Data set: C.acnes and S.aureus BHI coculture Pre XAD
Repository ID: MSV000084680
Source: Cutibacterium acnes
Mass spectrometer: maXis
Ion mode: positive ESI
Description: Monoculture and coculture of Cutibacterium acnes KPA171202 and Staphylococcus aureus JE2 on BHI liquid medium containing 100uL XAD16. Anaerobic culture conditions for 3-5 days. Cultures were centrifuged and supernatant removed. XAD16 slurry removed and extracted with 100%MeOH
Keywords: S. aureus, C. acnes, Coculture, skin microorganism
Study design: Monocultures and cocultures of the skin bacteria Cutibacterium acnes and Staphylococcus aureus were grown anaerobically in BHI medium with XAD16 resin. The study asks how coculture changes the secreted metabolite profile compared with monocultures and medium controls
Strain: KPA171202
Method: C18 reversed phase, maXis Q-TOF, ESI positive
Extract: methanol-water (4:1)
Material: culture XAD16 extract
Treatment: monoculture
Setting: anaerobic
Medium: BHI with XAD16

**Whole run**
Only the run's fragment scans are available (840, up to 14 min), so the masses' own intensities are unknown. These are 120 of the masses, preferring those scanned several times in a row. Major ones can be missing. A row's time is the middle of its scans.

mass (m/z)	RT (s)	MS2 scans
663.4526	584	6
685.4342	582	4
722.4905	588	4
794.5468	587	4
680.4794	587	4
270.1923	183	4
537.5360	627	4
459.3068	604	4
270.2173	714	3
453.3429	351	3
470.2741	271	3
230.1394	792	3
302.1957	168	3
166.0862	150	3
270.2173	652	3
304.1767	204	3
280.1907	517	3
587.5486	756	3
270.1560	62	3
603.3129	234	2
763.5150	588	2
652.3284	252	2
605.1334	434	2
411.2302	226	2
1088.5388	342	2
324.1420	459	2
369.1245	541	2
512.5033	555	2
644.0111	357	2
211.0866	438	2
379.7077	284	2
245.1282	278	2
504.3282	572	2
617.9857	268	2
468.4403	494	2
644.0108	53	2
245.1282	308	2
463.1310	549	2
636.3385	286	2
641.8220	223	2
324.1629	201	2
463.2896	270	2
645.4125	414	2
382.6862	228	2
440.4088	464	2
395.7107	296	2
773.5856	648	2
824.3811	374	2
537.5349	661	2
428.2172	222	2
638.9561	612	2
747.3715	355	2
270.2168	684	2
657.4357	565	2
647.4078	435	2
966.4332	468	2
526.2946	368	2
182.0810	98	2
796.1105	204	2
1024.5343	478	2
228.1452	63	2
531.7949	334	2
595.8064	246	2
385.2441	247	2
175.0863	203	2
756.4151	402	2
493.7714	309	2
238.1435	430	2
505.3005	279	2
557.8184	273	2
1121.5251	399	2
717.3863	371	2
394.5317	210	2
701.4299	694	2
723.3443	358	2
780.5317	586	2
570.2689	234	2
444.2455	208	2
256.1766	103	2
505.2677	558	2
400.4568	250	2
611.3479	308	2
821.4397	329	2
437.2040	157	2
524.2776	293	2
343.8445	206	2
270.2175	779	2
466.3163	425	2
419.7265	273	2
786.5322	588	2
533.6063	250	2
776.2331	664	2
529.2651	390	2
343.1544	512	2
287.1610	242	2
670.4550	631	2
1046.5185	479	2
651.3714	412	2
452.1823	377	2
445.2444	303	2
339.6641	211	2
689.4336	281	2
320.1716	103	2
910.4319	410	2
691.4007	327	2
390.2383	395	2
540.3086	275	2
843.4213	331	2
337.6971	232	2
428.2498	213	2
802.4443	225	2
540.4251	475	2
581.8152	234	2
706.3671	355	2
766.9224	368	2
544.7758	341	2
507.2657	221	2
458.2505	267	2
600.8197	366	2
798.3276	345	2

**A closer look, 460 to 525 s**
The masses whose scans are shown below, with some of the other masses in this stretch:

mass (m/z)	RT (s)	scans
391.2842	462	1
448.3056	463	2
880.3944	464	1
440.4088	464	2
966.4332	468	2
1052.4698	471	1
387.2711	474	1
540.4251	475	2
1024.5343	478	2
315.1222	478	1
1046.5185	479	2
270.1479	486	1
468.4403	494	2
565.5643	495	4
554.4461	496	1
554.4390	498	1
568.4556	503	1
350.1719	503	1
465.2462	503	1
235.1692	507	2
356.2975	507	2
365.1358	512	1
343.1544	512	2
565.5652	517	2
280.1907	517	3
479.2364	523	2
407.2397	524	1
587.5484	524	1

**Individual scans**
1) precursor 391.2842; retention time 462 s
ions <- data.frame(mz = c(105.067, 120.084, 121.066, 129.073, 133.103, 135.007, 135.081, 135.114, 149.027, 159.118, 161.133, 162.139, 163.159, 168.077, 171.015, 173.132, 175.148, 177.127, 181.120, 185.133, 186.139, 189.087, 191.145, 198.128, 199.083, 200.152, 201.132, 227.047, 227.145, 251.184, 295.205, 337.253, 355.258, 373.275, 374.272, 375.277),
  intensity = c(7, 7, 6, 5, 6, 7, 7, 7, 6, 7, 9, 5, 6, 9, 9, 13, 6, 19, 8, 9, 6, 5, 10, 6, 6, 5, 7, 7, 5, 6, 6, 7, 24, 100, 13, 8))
Ion formula C24H39O4+; adduct and structure open.
Annotated peaks: 135.081 C9H11O+ | 161.133 C12H17+ | 173.132 C13H17+ | 175.148 C13H19+ | 177.127 C12H17O+ | 185.133 C14H17+ | 295.205 C21H27O+ | 337.253 C24H33O+ | 373.275 C24H37O3+
Candidates for C24H38O4 [M+H]+, with the chance of each: 3a,7k-chenodeoxy-cholic-acid, CC(CCC(=O)O)C1CCC2C3C(=O)CC4CC(O)CCC4(C)C3CCC12C (10%) | CC(CCC(=O)O)C1CCC2C3CC(=O)C4CC(O)CCC4(C)C3CCC12C (4%) | 1alpha-Hydroxy-3-oxo-5beta-cholan-24-oic Acid, CC(CCC(=O)O)C1CCC2C3CCC4CC(=O)CC(O)C4(C)C3CCC12C (4%) | not listed (82%)

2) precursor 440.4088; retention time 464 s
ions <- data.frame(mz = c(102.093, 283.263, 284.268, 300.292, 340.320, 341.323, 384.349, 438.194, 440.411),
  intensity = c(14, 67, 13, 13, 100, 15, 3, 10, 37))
Ion C27H54NO3+, likely [M+H]+ of C27H53NO3; structure open. Likely class: Fatty Acyls. This scan alone may not settle the call.
Annotated peaks: 283.263 C18H35O2+ | 340.320 C21H42NO2+ | 440.411 C27H54NO3+ (precursor)
Candidates for C27H53NO3 [M+H]+, with the chance of each: CCCCCCCCCCCCCCCC(=O)OCCN1C(C)(C)CC(O)CC1(C)C (in silico) (19%) | not listed (81%)

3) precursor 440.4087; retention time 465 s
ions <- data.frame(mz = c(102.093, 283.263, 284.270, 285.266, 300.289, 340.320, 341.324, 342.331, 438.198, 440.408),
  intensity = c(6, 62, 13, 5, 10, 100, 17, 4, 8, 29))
Ion C27H54NO3+, likely [M+H]+ of C27H53NO3; structure open. Likely class: Fatty Acyls.
Annotated peaks: 283.263 C18H35O2+ | 300.289 C18H38NO2+ | 340.320 C21H42NO2+ | 440.408 C27H54NO3+ (precursor)
Candidates for C27H53NO3 [M+H]+, with the chance of each: CCCCCCCCCCCCCCCC(=O)OCCN1C(C)(C)CC(O)CC1(C)C (in silico) (21%) | not listed (79%)

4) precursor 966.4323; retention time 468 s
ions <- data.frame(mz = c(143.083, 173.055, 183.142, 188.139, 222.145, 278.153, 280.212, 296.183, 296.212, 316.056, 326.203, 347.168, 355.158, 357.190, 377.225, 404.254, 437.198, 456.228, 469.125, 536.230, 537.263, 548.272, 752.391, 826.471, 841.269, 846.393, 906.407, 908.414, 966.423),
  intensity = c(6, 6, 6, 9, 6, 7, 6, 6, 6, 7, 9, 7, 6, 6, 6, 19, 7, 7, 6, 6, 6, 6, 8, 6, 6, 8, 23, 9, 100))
Losses from the precursor: C2H4O2 to 906.407. By mass alone: 173.055 C6H9N2O4+.

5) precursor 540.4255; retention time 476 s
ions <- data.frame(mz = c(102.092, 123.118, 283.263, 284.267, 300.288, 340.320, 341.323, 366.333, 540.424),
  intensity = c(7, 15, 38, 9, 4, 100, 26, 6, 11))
Ion C31H58NO6+, likely [M+H]+ of C31H57NO6; structure open. Likely class: Fatty Acyls.
Annotated peaks: 102.092 C5H12NO+ | 283.263 C18H35O2+ | 340.320 C21H42NO2+ | 540.424 C31H58NO6+ (precursor)
Candidates for C31H57NO6 [M+H]+, with the chance of each: CCCCCCCCCCCCCCCC(=O)OCCN1C(C)(C)CC(OC(=O)CCC(=O)O)CC1(C)C (in silico) (23%) | not listed (77%)

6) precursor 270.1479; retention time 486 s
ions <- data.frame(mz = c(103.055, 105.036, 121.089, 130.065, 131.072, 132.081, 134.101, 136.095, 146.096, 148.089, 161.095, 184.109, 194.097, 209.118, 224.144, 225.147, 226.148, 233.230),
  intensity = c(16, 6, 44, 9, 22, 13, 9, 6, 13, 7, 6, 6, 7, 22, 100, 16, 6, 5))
Ion C17H20NO2+, likely [M+H]+ of C17H19NO2; structure open.
Annotated peaks: 103.055 C8H7+ | 121.089 C8H11N+• | 130.065 C9H8N+ | 131.072 C9H9N+• | 132.081 C9H10N+ | 146.096 C10H12N+ | 194.097 C14H12N+ | 224.144 C16H18N+
Candidates for C17H19NO2 [M+H]+, with the chance of each: Cc1cc(C)cc(NC(Cc2ccccc2)C(=O)O)c1 (in silico) (9%) | 2-(3,4-dimethylanilino)-3-phenylpropanoic acid, Cc1ccc(NC(Cc2ccccc2)C(=O)O)cc1C (9%) | 2-(2,6-dimethylanilino)-3-phenylpropanoic acid, Cc1cccc(C)c1NC(Cc1ccccc1)C(=O)O (8%) | not listed (74%)

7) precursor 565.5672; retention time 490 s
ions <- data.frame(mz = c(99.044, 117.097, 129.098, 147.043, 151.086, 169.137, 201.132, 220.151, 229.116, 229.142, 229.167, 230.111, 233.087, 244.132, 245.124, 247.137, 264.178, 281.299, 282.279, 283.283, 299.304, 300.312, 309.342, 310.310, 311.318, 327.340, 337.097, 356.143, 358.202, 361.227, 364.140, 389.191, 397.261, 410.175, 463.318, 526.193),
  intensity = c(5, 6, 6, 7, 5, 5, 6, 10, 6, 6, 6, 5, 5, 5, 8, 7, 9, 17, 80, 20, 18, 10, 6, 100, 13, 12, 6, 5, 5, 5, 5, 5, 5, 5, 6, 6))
Ion formula probably C36H73N2O2+.
Annotated peaks: 99.044 C5H7O2+ | 282.279 C18H36NO+ | 299.304 C18H39N2O+ | 310.310 C20H40NO+
Candidates for C36H72N2O2 [M+H]+, with the chance of each: N-[2-(hexadecanoylamino)ethyl]octadecanamide, CCCCCCCCCCCCCCCCCC(=O)NCCNC(=O)CCCCCCCCCCCCCCC (32%) | N-[4-(hexadecanoylamino)butyl]hexadecanamide, CCCCCCCCCCCCCCCC(=O)NCCCCNC(=O)CCCCCCCCCCCCCCC (5%) | not listed (63%)

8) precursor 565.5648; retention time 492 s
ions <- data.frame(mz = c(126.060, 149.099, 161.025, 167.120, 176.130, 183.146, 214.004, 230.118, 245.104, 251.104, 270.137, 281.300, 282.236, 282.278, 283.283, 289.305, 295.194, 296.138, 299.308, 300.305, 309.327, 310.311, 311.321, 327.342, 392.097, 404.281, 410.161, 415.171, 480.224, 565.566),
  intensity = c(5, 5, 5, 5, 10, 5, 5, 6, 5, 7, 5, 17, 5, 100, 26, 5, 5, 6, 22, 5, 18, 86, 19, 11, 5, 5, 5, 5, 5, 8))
Ion formula probably C36H73N2O2+. This spectrum alone may not be enough to confirm it.
Annotated peaks: 282.278 C18H36NO+ | 309.327 C20H41N2+ | 310.311 C20H40NO+ | 565.566 C36H73N2O2+ (precursor)
Candidates for C36H72N2O2 [M+H]+, with the chance of each: N-[2-(hexadecanoylamino)ethyl]octadecanamide, CCCCCCCCCCCCCCCCCC(=O)NCCNC(=O)CCCCCCCCCCCCCCC (10%) | CCCCCCCCCCCCCCCC(=O)NCCN(CC)C(=O)CCCCCCCCCCCCCCC (in silico) (4%) | not listed (86%)

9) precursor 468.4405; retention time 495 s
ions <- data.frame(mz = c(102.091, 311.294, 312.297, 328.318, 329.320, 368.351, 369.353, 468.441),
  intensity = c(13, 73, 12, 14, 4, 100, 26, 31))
[M+H]+ of C29H57NO3; a weak lead is CCCCCCCCCCCCCCCCCC(=O)OCCN1C(C)(C)CC(O)CC1(C)C or something close to it.
Annotated peaks: 102.091 C5H12NO+ | 311.294 C20H39O2+ | 368.351 C23H46NO2+ | 468.441 C29H58NO3+ (precursor)

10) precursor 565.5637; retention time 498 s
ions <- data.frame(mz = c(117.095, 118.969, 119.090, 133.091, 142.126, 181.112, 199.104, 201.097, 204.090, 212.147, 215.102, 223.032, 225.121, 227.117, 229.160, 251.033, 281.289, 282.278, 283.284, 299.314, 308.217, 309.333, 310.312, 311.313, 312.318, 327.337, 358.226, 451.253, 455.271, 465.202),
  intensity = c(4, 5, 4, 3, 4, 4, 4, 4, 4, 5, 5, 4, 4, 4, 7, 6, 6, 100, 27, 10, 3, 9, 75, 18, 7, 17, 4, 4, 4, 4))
Ion formula C36H73N2O2+; adduct and structure open. This scan alone may not settle the call.

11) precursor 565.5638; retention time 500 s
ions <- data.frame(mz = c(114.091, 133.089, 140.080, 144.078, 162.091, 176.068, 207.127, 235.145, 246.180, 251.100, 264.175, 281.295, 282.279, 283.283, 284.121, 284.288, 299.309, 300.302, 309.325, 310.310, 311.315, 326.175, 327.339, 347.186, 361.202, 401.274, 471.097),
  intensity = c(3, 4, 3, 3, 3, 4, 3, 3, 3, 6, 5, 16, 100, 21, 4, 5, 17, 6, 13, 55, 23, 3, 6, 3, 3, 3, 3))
[M+H]+ of C36H72N2O2; probably N-[2-(hexadecanoylamino)ethyl]octadecanamide, CCCCCCCCCCCCCCCCCC(=O)NCCNC(=O)CCCCCCCCCCCCCCC or a near isomer.
Annotated peaks: 281.295 C18H37N2+ | 282.279 C18H36NO+ | 309.325 C20H41N2+ | 310.310 C20H40NO+

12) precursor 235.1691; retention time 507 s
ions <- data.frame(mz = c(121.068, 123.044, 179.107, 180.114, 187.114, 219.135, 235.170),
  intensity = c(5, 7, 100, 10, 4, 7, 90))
Ranked ion formulas (unconfirmed): C15H23O2+, score 0.74. Under C15H23O2+: assigned ions: 179.107 C11H15O2+, 123.044 C7H7O2+. Losses from the precursor: C4H8 to 179.107.

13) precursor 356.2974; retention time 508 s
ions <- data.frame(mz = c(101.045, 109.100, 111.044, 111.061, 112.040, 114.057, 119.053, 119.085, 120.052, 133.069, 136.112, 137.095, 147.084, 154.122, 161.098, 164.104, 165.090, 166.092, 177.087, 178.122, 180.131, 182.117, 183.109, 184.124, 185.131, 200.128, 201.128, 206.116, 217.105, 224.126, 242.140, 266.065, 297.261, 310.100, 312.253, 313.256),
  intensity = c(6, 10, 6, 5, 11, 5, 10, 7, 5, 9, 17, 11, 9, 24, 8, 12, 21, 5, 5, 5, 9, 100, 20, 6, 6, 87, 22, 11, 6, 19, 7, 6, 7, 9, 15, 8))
By mass alone: 136.112 C9H14N+, 119.085 C9H11+, 112.040 C5H6NO2+, 111.044 C6H7O2+, 109.100 C8H13+.

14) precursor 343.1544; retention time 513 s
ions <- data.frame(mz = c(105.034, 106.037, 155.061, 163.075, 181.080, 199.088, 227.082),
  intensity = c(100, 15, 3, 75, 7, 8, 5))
[M+H]+ of C20H22O5; best candidate, uncertain: Di(propylene glycol) dibenzoate, CC(COCC(C)OC(=O)c1ccccc1)OC(=O)c1ccccc1. Likely class: Benzene and substituted derivatives.
Annotated peaks: 105.034 C7H5O+ | 163.075 C10H11O2+
Candidates for C20H22O5 [M+H]+, with the chance of each: Di(propylene glycol) dibenzoate, CC(COCC(C)OC(=O)c1ccccc1)OC(=O)c1ccccc1 (51%) | 2-(2-benzoyloxypropoxy)propyl benzoate, CC(COC(=O)c1ccccc1)OCC(C)OC(=O)c1ccccc1 (11%) | 3-(3-benzoyloxypropoxy)propyl benzoate, O=C(OCCCOCCCOC(=O)c1ccccc1)c1ccccc1 (7%) | 2-(1-benzoyloxypropan-2-yloxy)propyl benzoate, CC(COC(=O)c1ccccc1)OC(C)COC(=O)c1ccccc1 (6%) | not listed (25%)

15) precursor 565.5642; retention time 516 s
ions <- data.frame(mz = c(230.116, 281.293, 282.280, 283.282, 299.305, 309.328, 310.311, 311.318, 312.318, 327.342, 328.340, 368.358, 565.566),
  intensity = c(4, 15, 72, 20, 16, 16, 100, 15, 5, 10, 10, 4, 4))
[M+H]+ of C36H72N2O2; a weak lead is N-[2-(hexadecanoylamino)ethyl]octadecanamide, CCCCCCCCCCCCCCCCCC(=O)NCCNC(=O)CCCCCCCCCCCCCCC or something close to it. This scan alone may not settle the call.
Annotated peaks: 282.280 C18H36NO+ | 299.305 C18H39N2O+ | 310.311 C20H40NO+ | 565.566 C36H73N2O2+ (precursor)

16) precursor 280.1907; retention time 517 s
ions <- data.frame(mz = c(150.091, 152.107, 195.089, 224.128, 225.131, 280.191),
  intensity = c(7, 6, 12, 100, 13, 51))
Ion C16H26NO3+, likely [M+H]+ of C16H25NO3; structure open.
Annotated peaks: 150.091 C9H12NO+ | 152.107 C9H14NO+ | 195.089 C10H13NO3+• | 224.128 C12H18NO3+ | 280.191 C16H26NO3+ (precursor)

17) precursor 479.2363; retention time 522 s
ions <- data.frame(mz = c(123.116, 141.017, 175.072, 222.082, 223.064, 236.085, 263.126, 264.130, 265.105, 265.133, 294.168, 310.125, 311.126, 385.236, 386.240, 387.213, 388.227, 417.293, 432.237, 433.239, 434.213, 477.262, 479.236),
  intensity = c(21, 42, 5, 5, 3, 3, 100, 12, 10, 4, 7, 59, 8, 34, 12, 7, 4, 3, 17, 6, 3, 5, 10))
Ion C22H36N2NaO8+, likely [M+Na]+ of C22H36N2O8; structure open.
Annotated peaks: 123.116 C9H15+ | 175.072 C9H12NaO2+ | 263.126 C13H20NaO4+ | 265.105 C12H18NaO5+ | 310.125 C13H21NNaO6+ | 479.236 C22H36N2NaO8+ (precursor)

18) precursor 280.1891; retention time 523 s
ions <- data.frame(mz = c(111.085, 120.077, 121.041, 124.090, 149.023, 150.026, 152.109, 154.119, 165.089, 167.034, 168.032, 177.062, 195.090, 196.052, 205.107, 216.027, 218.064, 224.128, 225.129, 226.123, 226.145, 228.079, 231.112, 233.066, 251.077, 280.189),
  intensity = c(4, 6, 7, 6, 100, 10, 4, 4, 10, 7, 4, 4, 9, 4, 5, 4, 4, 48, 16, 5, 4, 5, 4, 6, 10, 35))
Ion C16H26NO3+, likely [M+H]+ of C16H25NO3; structure open. This scan alone may not settle the call.
Annotated peaks: 149.023 C8H5O3+ | 224.128 C12H18NO3+ | 280.189 C16H26NO3+ (precursor)

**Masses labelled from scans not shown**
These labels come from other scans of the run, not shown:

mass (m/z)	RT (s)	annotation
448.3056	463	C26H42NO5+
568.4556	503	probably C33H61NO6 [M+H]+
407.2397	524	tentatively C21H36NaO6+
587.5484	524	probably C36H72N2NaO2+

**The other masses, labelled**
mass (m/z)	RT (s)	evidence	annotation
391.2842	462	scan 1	C24H39O4+
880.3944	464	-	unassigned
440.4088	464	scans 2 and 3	probably C27H53NO3 [M+H]+
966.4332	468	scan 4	unassigned
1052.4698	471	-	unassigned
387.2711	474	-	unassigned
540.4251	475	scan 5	probably C31H57NO6 [M+H]+
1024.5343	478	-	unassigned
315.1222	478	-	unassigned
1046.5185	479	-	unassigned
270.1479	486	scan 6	probably C17H19NO2 [M+H]+
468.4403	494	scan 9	tentatively CCCCCCCCCCCCCCCCCC(=O)OCCN1C(C)(C)CC(O)CC1(C)C or an isomer, C29H57NO3 [M+H]+, usually a lab contaminant
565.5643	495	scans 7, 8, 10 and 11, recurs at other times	likely N-[2-(hexadecanoylamino)ethyl]octadecanamide or an isomer, C36H72N2O2 [M+H]+, usually a lab contaminant (perhaps background, or a peak's tail)
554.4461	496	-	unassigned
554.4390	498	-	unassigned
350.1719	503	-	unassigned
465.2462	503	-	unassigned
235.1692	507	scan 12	unassigned
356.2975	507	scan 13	unassigned
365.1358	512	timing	probably [M+Na]+ of the molecule that gives 343.1544 (tentatively Di(propylene glycol) dibenzoate), usually a lab contaminant
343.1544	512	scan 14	tentatively Di(propylene glycol) dibenzoate, C20H22O5 [M+H]+, usually a lab contaminant
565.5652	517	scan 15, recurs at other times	tentatively N-[2-(hexadecanoylamino)ethyl]octadecanamide or an isomer, C36H72N2O2 [M+H]+, usually a lab contaminant (perhaps background, or a peak's tail)
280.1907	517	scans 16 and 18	probably C16H25NO3 [M+H]+
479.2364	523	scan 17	probably C22H36N2O8 [M+Na]+

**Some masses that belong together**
- At 512 s, 2 masses probably come from one molecule, tentatively Di(propylene glycol) dibenzoate (C20H22O5), usually a lab contaminant: 343.1544 [M+H]+ and 365.1358 [M+Na]+.